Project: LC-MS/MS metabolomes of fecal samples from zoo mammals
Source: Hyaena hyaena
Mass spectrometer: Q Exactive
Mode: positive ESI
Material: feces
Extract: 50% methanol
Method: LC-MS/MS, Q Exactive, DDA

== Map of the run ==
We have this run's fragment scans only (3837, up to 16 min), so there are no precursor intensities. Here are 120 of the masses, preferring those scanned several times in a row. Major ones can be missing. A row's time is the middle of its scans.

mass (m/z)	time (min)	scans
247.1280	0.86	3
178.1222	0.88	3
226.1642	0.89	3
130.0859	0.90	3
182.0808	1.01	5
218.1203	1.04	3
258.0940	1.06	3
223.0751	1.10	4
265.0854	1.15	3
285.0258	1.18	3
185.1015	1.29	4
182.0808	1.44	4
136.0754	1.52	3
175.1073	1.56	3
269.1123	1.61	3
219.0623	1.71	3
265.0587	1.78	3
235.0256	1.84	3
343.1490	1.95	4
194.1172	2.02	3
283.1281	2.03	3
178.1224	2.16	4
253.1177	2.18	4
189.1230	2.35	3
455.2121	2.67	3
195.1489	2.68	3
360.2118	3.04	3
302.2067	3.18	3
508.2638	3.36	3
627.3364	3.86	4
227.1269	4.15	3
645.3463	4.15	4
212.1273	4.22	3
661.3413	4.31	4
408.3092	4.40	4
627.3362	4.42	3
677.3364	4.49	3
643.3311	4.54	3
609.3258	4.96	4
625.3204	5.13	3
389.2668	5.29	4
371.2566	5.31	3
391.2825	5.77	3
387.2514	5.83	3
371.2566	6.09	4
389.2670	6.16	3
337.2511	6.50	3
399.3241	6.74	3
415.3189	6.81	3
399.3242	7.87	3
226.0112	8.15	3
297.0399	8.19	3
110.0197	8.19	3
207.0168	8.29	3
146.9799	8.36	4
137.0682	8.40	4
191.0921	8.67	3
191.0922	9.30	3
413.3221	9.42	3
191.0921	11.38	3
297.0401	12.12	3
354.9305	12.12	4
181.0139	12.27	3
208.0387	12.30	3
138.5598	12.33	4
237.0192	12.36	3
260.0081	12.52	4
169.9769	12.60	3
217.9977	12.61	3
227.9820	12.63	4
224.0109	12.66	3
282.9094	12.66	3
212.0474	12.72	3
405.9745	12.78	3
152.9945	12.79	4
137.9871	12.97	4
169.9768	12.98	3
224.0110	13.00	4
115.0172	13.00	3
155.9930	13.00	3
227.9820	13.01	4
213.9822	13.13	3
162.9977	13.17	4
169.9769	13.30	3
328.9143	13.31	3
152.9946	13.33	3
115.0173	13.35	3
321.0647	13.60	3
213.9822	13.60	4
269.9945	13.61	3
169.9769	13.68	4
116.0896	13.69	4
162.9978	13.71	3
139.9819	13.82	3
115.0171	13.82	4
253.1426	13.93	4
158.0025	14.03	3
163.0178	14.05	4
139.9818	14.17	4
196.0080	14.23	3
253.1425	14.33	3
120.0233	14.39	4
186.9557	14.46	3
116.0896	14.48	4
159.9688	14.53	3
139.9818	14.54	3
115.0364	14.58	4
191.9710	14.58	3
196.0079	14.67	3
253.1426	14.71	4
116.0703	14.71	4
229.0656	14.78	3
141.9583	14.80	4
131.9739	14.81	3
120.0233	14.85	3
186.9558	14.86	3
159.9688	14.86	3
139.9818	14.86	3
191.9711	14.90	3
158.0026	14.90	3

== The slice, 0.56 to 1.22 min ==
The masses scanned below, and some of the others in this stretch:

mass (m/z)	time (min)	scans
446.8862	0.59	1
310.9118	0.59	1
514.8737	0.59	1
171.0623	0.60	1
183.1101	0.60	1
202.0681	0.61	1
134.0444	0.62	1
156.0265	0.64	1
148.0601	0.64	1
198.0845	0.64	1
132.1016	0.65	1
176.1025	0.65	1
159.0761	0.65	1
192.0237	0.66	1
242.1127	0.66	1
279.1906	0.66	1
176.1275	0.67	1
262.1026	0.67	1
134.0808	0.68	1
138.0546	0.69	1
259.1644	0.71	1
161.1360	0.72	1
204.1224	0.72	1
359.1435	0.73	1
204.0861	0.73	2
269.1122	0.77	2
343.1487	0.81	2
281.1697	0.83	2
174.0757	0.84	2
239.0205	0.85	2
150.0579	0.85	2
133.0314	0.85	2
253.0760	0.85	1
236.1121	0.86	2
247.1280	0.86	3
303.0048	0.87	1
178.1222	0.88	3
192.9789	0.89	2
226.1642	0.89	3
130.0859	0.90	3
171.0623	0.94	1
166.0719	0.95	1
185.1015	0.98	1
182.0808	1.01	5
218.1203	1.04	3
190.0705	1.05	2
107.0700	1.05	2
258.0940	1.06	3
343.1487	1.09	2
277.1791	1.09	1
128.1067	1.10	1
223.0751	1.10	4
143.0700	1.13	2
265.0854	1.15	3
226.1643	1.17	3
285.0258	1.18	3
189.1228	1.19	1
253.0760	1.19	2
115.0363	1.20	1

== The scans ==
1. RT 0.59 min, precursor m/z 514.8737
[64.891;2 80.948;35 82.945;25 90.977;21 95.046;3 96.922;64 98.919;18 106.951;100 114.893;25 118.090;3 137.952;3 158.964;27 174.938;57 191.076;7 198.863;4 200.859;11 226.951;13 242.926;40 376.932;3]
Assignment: Reads as inorganic or metal-containing ion.

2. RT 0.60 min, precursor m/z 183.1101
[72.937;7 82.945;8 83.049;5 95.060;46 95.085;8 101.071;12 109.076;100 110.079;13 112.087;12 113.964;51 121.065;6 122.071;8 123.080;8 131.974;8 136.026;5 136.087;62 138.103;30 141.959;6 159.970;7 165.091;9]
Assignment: Fragments with one fitting formula: 138.103 C7H12N3+, 136.087 C7H10N3+, 122.071 C6H8N3+, 112.087 C5H10N3+, 109.076 C6H9N2+, 101.071 C4H9N2O+. Formula: undetermined. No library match.

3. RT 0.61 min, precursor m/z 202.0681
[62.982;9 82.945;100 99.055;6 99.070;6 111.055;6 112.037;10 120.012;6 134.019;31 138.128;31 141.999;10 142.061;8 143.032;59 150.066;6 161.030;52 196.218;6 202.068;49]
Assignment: Best ion formula, uncertain: C6H13NNaO5+. The call may need more than this one scan.

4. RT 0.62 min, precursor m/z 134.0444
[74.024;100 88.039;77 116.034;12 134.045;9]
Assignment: [M+H]+ of C4H7NO4: Aspartic acid, NC(CC(=O)O)C(=O)O. Class: Carboxylic acids and derivatives.
Candidates for C4H7NO4 [M+H]+, with the chance of each: Aspartic acid, NC(CC(=O)O)C(=O)O 0.97; something else 0.03
Fragment ions: m/z 134.045 C4H8NO4+ (precursor); m/z 116.034 C4H6NO3+ (H2O lost); m/z 88.039 C3H6NO2+ (CH2O2 lost); m/z 74.024 C2H4NO2+ (C2H4O2 lost)

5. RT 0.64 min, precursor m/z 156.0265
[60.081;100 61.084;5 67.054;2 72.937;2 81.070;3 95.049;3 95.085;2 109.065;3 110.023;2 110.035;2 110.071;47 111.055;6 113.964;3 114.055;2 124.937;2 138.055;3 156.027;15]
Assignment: Comes out with scan 4, and the two masses fit one molecule, C4H7NO4, as [M+H]+ there and [M+Na]+ here. So this ion is probably C4H7NNaO4+.

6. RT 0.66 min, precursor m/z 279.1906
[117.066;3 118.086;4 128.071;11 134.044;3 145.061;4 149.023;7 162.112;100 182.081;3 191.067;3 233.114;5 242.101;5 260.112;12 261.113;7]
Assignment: Fragments with one fitting formula: 162.112 C7H16NO3+. Tentative formulas, best first: C12H27N2O5+, score 0.15. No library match.

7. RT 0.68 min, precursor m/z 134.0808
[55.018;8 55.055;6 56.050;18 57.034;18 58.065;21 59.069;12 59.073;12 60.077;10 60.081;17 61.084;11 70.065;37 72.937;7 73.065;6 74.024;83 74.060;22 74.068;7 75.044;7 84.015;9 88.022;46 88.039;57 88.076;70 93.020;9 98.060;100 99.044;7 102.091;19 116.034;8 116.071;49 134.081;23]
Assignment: Likely formula C5H11NO3 ([M+H]+, ion C5H12NO3+).
Fragment ions: m/z 134.081 C5H12NO3+ (precursor); m/z 116.071 C5H10NO2+ (H2O lost); m/z 99.044 C5H7O2+ (H2O + NH3 lost); m/z 98.060 C5H8NO+ (2 H2O lost); m/z 88.076 C4H10NO+ (CH2O2 lost); m/z 88.039 C3H6NO2+ (C2H6O lost); m/z 75.044 C3H7O2+ (C2H5NO lost); m/z 74.060 C3H8NO+ (C2H4O2 lost); m/z 74.024 C2H4NO2+ (C3H8O lost); m/z 73.065 C4H9O+ (CH3NO2 lost); m/z 70.065 C4H8N+ (CH2O2 + H2O lost); m/z 60.081 C3H10N+ (C2H2O3 lost); m/z 58.065 C3H8N+ (C2H4O3 lost); m/z 57.034 C3H5O+ (C2H7NO2 lost); m/z 56.050 C3H6N+ (C2H6O3 lost); m/z 55.055 C4H7+ (CH5NO3 lost); m/z 55.018 C3H3O+

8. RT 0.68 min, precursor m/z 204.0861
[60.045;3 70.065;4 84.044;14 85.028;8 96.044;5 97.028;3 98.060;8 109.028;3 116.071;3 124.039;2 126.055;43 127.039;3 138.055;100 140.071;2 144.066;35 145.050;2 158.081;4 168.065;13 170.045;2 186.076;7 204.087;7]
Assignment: Putatively N-acetylglucosamine (C8H15NO6, [M+H-H2O]+): CC(=O)NC1C(O)OC(CO)C(O)C1O The spectrum does not separate it from N-Acetyl-D-Mannosamine (CC(=O)NC(C=O)C(O)C(O)C(O)CO).
Fragment ions: m/z 204.087 C8H14NO5+ (precursor); m/z 186.076 C8H12NO4+ (H2O lost); m/z 168.065 C8H10NO3+ (2 H2O lost); m/z 144.066 C6H10NO3+ (C2H4O2 lost); m/z 138.055 C7H8NO2+; m/z 127.039 C6H7O3+ (C2H7NO2 lost); m/z 126.055 C6H8NO2+ (C2H6O3 lost); m/z 109.028 C6H5O2+; m/z 98.060 C5H8NO+ (C3H6O4 lost); m/z 97.028 C5H5O2+ (C3H9NO3 lost); m/z 96.044 C5H6NO+ (C3H8O4 lost); m/z 84.044 C4H6NO+ (C4H8O4 lost); m/z 60.045 C2H6NO+ (C6H8O4 lost)

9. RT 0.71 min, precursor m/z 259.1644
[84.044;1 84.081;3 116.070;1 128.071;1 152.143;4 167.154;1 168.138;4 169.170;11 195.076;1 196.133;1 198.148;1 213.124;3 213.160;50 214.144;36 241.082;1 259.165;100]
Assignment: Likely formula C12H22N2O4 ([M+H]+, ion C12H23N2O4+). Class: Carboxylic acids and derivatives.
Candidates for C12H22N2O4 [M+H]+, with the chance of each: NC(CCCCNC1(C(=O)O)CCCC1)C(=O)O (in silico) 0.11; something else 0.89
Fragment ions: m/z 259.165 C12H23N2O4+ (precursor); m/z 214.144 C11H20NO3+ (CH3NO lost); m/z 213.160 C11H21N2O2+ (CH2O2 lost); m/z 213.124 C10H17N2O3+ (C2H6O lost); m/z 169.170 C10H21N2+ (C2H2O4 lost); m/z 168.138 C10H18NO+ (C2H5NO3 lost); m/z 152.143 C10H18N+ (C2H5NO4 lost); m/z 84.081 C5H10N+ (C7H13NO4 lost)

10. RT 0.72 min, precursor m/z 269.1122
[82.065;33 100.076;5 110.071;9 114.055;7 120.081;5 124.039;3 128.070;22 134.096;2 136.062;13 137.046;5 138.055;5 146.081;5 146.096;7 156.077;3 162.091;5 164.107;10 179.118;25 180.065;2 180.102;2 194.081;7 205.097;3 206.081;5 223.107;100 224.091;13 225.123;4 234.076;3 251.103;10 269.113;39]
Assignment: Best ion formula, uncertain: C12H17N2O5+.
Fragment ions: m/z 269.113 C12H17N2O5+ (precursor); m/z 251.103 C12H15N2O4+ (H2O lost); m/z 225.123 C11H17N2O3+ (CO2 lost); m/z 224.091 C11H14NO4+ (CH3NO lost); m/z 223.107 C11H15N2O3+ (CH2O2 lost); m/z 206.081 C11H12NO3+ (CH5NO2 lost); m/z 194.081 C10H12NO3+ (C2H5NO2 lost); m/z 179.118 C10H15N2O+ (C2H2O4 lost); m/z 164.107 C10H14NO+ (C2H3NO4 lost); m/z 162.091 C10H12NO+ (C2H5NO4 lost); m/z 146.096 C10H12N+ (C2H5NO5 lost); m/z 146.081 C6H12NO3+ (C6H5NO2 lost); m/z 138.055 C7H8NO2+ (C5H9NO3 lost); m/z 128.070 C6H10NO2+ (C6H7NO3 lost); m/z 120.081 C8H10N+ (C4H7NO5 lost); m/z 114.055 C5H8NO2+ (C7H9NO3 lost); m/z 100.076 C5H10NO+ (C7H7NO4 lost); m/z 82.065 C5H8N+ (C7H9NO5 lost)

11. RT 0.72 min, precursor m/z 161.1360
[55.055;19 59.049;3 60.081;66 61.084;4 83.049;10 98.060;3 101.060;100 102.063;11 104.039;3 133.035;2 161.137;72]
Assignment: Ion formula C8H18NO2+; adduct and structure open. The selected precursor is its M+1 isotope peak.

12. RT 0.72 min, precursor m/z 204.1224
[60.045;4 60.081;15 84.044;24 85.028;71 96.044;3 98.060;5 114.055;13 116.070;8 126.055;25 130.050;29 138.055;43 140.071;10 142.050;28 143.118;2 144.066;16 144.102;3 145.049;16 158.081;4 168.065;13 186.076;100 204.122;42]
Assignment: Ion formula C9H18NO4+; adduct and structure open.
Fragment ions: m/z 204.122 C9H18NO4+ (precursor); m/z 158.081 C7H12NO3+ (C2H6O lost); m/z 145.049 C6H9O4+ (C3H9N lost); m/z 144.066 C6H10NO3+ (C3H8O lost); m/z 142.050 C6H8NO3+; m/z 140.071 C7H10NO2+; m/z 138.055 C7H8NO2+; m/z 130.050 C5H8NO3+ (C4H10O lost); m/z 126.055 C6H8NO2+; m/z 116.070 C5H10NO2+ (C4H8O2 lost); m/z 114.055 C5H8NO2+ (C4H10O2 lost); m/z 98.060 C5H8NO+ (C4H10O3 lost); m/z 85.028 C4H5O2+ (C5H13NO2 lost); m/z 84.044 C4H6NO+ (C5H12O3 lost); m/z 60.081 C3H10N+ (C6H8O4 lost); m/z 60.045 C2H6NO+ (C7H12O3 lost)

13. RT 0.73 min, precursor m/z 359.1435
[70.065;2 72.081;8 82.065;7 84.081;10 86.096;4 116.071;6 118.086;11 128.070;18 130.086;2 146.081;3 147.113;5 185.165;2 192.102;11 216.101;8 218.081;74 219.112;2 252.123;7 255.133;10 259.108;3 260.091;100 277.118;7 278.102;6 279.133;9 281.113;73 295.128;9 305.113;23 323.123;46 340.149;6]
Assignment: Likely formula C15H22N2O8 ([M+H]+, ion C15H23N2O8+). Class: Carboxylic acids and derivatives.
Fragment ions: m/z 323.123 C15H19N2O6+ (2 H2O lost); m/z 305.113 C15H17N2O5+ (3 H2O lost); m/z 295.128 C14H19N2O5+ (CH2O2 + H2O lost); m/z 281.113 C13H17N2O5+ (C2H6O3 lost); m/z 279.133 C14H19N2O4+ (CH4O4 lost); m/z 278.102 C14H16NO5+; m/z 277.118 C14H17N2O4+; m/z 260.091 C14H14NO4+; m/z 255.133 C12H19N2O4+ (C3H4O4 lost); m/z 252.123 C13H18NO4+ (C2H5NO4 lost); m/z 218.081 C12H12NO3+; m/z 216.101 C13H14NO2+; m/z 192.102 C11H14NO2+ (C4H9NO6 lost); m/z 147.113 C6H15N2O2+; m/z 128.070 C6H10NO2+; m/z 118.086 C5H12NO2+; m/z 116.071 C5H10NO2+; m/z 86.096 C5H12N+; m/z 84.081 C5H10N+; m/z 82.065 C5H8N+; m/z 72.081 C4H10N+

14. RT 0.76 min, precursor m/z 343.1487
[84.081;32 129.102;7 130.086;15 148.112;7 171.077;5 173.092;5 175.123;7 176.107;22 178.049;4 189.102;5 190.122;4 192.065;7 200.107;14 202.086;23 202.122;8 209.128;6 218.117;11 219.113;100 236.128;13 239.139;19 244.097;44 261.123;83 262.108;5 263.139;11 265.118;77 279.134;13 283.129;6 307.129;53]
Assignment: Likely formula C15H22N2O7 ([M+H]+, ion C15H23N2O7+). Class: Carboxylic acids and derivatives.
Fragment ions: m/z 307.129 C15H19N2O5+ (2 H2O lost); m/z 283.129 C13H19N2O5+ (C2H4O2 lost); m/z 279.134 C14H19N2O4+ (CH2O2 + H2O lost); m/z 265.118 C13H17N2O4+ (C2H6O3 lost); m/z 263.139 C14H19N2O3+ (CH4O4 lost); m/z 262.108 C14H16NO4+; m/z 261.123 C14H17N2O3+; m/z 244.097 C14H14NO3+; m/z 239.139 C12H19N2O3+ (C3H4O4 lost); m/z 236.128 C13H18NO3+ (C2H5NO4 lost); m/z 219.113 C12H15N2O2+ (C3H8O5 lost); m/z 218.117 C13H16NO2+ (C2H7NO5 lost); m/z 209.128 C11H17N2O2+ (C4H6O5 lost); m/z 202.122 C13H16NO+ (C2H7NO6 lost); m/z 202.086 C12H12NO2+; m/z 200.107 C13H14NO+; m/z 192.065 C10H10NO3+ (C5H13NO4 lost); m/z 190.122 C12H16NO+ (C3H7NO6 lost); m/z 189.102 C11H13N2O+ (C4H10O6 lost); m/z 176.107 C11H14NO+ (C4H9NO6 lost); m/z 175.123 C11H15N2+ (C4H8O7 lost); m/z 173.092 C7H13N2O3+ (C8H10O4 lost); m/z 171.077 C7H11N2O3+ (C8H12O4 lost); m/z 148.112 C10H14N+ (C5H9NO7 lost); m/z 130.086 C6H12NO2+; m/z 129.102 C6H13N2O+; m/z 84.081 C5H10N+

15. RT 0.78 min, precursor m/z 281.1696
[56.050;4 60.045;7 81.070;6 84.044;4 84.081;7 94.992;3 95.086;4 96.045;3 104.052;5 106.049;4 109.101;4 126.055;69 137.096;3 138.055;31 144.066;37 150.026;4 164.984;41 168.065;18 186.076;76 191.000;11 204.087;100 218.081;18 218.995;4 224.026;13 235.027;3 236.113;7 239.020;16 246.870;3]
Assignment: Likely formula C11H21NO6 ([M+NH4]+, ion C11H25N2O6+). Class: Organooxygen compounds.
Candidates for C11H21NO6 [M+NH4]+, with the chance of each: CC(=O)NC1C(OC(C)C)OC(CO)C(O)C1O 0.45; CCCOC1OC(CO)C(O)C(O)C1NC(C)=O 0.27; something else 0.28
Fragment ions: m/z 236.113 C9H18NO6+ (C2H7N lost); m/z 204.087 C8H14NO5+; m/z 186.076 C8H12NO4+; m/z 168.065 C8H10NO3+; m/z 144.066 C6H10NO3+; m/z 138.055 C7H8NO2+; m/z 126.055 C6H8NO2+; m/z 109.101 C8H13+; m/z 84.081 C5H10N+ (C6H15NO6 lost); m/z 84.044 C4H6NO+; m/z 81.070 C6H9+; m/z 60.045 C2H6NO+; m/z 56.050 C3H6N+

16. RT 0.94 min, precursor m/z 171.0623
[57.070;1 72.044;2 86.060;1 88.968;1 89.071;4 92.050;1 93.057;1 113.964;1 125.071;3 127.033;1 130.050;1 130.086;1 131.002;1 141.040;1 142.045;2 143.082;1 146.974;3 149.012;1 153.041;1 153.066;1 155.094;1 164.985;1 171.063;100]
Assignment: Ion formula C6H12NaO4+; adduct and structure open. This ion alone may not settle the call.

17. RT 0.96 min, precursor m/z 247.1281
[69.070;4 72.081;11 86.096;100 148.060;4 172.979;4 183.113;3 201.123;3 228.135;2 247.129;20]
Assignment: Likely formula C10H18N2O5 ([M+H]+, ion C10H19N2O5+). Class: Carboxylic acids and derivatives.
Candidates for C10H18N2O5 [M+H]+, with the chance of each: Ile-Asp, CCC(C)C(N)C(=O)NC(CC(=O)O)C(=O)O 0.14; Leu-Asp, CC(C)CC(N)C(=O)NC(CC(=O)O)C(=O)O 0.12; Asp-Ile, CCC(C)C(NC(=O)C(N)CC(=O)O)C(=O)O 0.03; something else 0.71
Fragment ions: m/z 247.129 C10H19N2O5+ (precursor); m/z 148.060 C5H10NO4+ (C5H9NO lost); m/z 86.096 C5H12N+ (C5H7NO5 lost); m/z 72.081 C4H10N+ (C6H9NO5 lost)

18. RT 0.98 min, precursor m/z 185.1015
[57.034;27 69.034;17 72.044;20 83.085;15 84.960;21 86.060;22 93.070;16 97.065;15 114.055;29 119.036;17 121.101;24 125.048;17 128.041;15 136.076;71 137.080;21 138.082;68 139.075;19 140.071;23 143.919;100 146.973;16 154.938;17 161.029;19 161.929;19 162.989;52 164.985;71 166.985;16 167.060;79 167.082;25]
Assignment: Fragments with one fitting formula: 140.071 C7H10NO2+, 121.101 C9H13+, 114.055 C5H8NO2+, 97.065 C6H9O+, 86.060 C4H8NO+, 72.044 C3H6NO+, 69.034 C4H5O+, 57.034 C3H5O+. Formula: undetermined. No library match.

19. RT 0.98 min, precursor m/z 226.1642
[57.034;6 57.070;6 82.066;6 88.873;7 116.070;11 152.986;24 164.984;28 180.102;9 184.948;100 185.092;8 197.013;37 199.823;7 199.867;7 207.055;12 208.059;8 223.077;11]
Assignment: Fragments with one fitting formula: 57.070 C4H9+. Formula: undetermined. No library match.

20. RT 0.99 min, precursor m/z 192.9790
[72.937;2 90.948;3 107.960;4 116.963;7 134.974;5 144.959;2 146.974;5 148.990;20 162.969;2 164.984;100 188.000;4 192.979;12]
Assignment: Reads as inorganic or metal-containing ion.

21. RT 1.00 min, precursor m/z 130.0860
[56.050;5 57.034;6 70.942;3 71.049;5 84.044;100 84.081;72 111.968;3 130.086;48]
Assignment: Ion formula C6H12NO2+; adduct and structure open. Class: Carboxylic acids and derivatives.
Fragment ions: m/z 130.086 C6H12NO2+ (precursor); m/z 84.081 C5H10N+ (CH2O2 lost); m/z 84.044 C4H6NO+ (C2H6O lost); m/z 71.049 C4H7O+ (C2H5NO lost); m/z 57.034 C3H5O+ (C3H7NO lost); m/z 56.050 C3H6N+ (C3H6O2 lost)

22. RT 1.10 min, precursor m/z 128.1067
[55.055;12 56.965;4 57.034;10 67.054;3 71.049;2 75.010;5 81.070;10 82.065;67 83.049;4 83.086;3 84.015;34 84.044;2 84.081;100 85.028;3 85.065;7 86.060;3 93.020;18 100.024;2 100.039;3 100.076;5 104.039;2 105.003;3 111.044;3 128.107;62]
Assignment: Ion formula C7H14NO+; adduct and structure open.
Fragment ions: m/z 128.107 C7H14NO+ (precursor); m/z 100.076 C5H10NO+ (C2H4 lost); m/z 85.065 C5H9O+ (C2H5N lost); m/z 84.081 C5H10N+ (C2H4O lost); m/z 82.065 C5H8N+ (C2H6O lost); m/z 81.070 C6H9+ (CH5NO lost); m/z 57.034 C3H5O+ (C4H9N lost); m/z 55.055 C4H7+ (C3H7NO lost)

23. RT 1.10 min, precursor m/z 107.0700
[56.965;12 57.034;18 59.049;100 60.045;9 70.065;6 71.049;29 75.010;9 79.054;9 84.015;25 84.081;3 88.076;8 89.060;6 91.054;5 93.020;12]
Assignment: Likely formula C4H10O3 ([M+H]+, ion C4H11O3+). Class: Organooxygen compounds.
Candidates for C4H10O3 [M+H]+, with the chance of each: 1-Deoxy-threitol, CC(O)C(O)CO 0.44; 1,2,4-Butanetriol, OCCC(O)CO 0.07; 2-(hydroxymethyl)propane-1,3-diol, OCC(CO)CO 0.03; something else 0.46
Fragment ions: m/z 89.060 C4H9O2+ (H2O lost); m/z 71.049 C4H7O+ (2 H2O lost); m/z 59.049 C3H7O+ (CH4O2 lost); m/z 57.034 C3H5O+

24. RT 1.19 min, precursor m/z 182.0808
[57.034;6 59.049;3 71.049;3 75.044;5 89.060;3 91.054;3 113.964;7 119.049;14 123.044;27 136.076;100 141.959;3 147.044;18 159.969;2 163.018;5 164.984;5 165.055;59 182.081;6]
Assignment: Neutral formula C9H11NO3 ([M+H]+); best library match Tyrosine, SMILES c1cc(O)ccc1CC(N)C(=O)O. Stereochemistry is not determined. (Organic acids and derivatives / Carboxylic acids and derivatives).
Fragment ions: m/z 182.081 C9H12NO3+ (precursor); m/z 165.055 C9H9O3+ (NH3 lost); m/z 147.044 C9H7O2+ (H2O + NH3 lost); m/z 136.076 C8H10NO+ (CH2O2 lost); m/z 123.044 C7H7O2+ (C2H5NO lost); m/z 119.049 C8H7O+ (CH5NO2 lost); m/z 91.054 C7H7+ (C2H5NO3 lost)

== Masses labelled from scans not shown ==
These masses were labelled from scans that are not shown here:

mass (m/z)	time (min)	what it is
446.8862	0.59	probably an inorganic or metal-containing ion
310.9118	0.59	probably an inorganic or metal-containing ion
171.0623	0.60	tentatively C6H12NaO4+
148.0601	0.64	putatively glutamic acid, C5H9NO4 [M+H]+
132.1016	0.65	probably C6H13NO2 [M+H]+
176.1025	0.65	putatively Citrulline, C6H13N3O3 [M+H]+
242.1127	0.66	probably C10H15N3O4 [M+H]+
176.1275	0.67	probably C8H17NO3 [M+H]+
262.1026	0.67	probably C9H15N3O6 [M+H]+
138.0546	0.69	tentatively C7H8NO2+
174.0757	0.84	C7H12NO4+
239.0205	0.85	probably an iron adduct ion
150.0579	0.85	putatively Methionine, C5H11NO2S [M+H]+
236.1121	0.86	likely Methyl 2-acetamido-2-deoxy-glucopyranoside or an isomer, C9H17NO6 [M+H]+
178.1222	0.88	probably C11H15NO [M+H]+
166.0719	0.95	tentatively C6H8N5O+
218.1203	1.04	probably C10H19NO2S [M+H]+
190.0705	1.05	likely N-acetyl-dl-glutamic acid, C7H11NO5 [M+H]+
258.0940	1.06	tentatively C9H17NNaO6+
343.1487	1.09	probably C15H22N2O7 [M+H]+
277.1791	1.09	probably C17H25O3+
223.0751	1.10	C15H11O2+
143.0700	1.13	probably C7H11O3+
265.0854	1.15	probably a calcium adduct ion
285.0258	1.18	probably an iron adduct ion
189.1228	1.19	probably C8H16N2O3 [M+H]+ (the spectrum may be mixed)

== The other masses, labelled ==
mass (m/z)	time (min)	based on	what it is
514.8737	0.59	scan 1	probably an inorganic or metal-containing ion
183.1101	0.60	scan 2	not assigned
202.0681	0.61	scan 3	tentatively C6H13NNaO5+
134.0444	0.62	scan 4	Aspartic acid, C4H7NO4 [M+H]+
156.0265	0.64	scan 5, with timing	probably [M+Na]+ of the molecule that gives 134.0444 (Aspartic acid)
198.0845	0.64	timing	probably [M+Na]+ of the molecule that gives 176.1025 (putatively Citrulline)
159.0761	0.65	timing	probably [M+H-NH3]+ of the molecule that gives 176.1025 (putatively Citrulline)
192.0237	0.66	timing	probably [M+2Na-H]+ of the molecule that gives 148.0601 (putatively glutamic acid)
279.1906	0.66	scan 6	not assigned
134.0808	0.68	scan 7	probably C5H11NO3 [M+H]+
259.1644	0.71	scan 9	probably C12H22N2O4 [M+H]+
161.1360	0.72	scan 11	perhaps an isotope peak of C8H18NO2+
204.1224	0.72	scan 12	C9H18NO4+
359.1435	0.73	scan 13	probably C15H22N2O8 [M+H]+
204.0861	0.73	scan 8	putatively N-acetylglucosamine or an isomer, C8H15NO6 [M+H-H2O]+
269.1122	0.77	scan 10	tentatively C12H17N2O5+
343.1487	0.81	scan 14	probably C15H22N2O7 [M+H]+
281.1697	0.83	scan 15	probably C11H21NO6 [M+NH4]+
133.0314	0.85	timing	probably [M+H-NH3]+ of the molecule that gives 150.0579 (putatively Methionine)
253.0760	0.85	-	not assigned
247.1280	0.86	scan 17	probably C10H18N2O5 [M+H]+
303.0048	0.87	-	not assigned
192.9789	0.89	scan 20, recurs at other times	probably an inorganic or metal-containing ion (perhaps background, or a peak's tail)
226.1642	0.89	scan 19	not assigned
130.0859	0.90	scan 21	C6H12NO2+
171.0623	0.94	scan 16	probably C6H12NaO4+
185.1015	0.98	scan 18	not assigned
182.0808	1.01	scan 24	putatively Tyrosine, C9H11NO3 [M+H]+
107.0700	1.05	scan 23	probably C4H10O3 [M+H]+
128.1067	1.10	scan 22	C7H14NO+
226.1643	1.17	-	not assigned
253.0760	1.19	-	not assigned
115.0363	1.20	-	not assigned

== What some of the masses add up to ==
- At 0.62 min, 2 masses probably come from one molecule, Aspartic acid (C4H7NO4): 134.0444 [M+H]+ and 156.0265 [M+Na]+.
- At 0.64 min, 2 masses probably come from one molecule, putatively glutamic acid (C5H9NO4): 148.0601 [M+H]+ and 192.0237 [M+2Na-H]+.
- At 0.65 min, 3 masses probably come from one molecule, putatively Citrulline (C6H13N3O3): 176.1025 [M+H]+, 198.0845 [M+Na]+ and 159.0761 [M+H-NH3]+.
- At 0.85 min, 2 masses probably come from one molecule, putatively Methionine (C5H11NO2S): 150.0579 [M+H]+ and 133.0314 [M+H-NH3]+.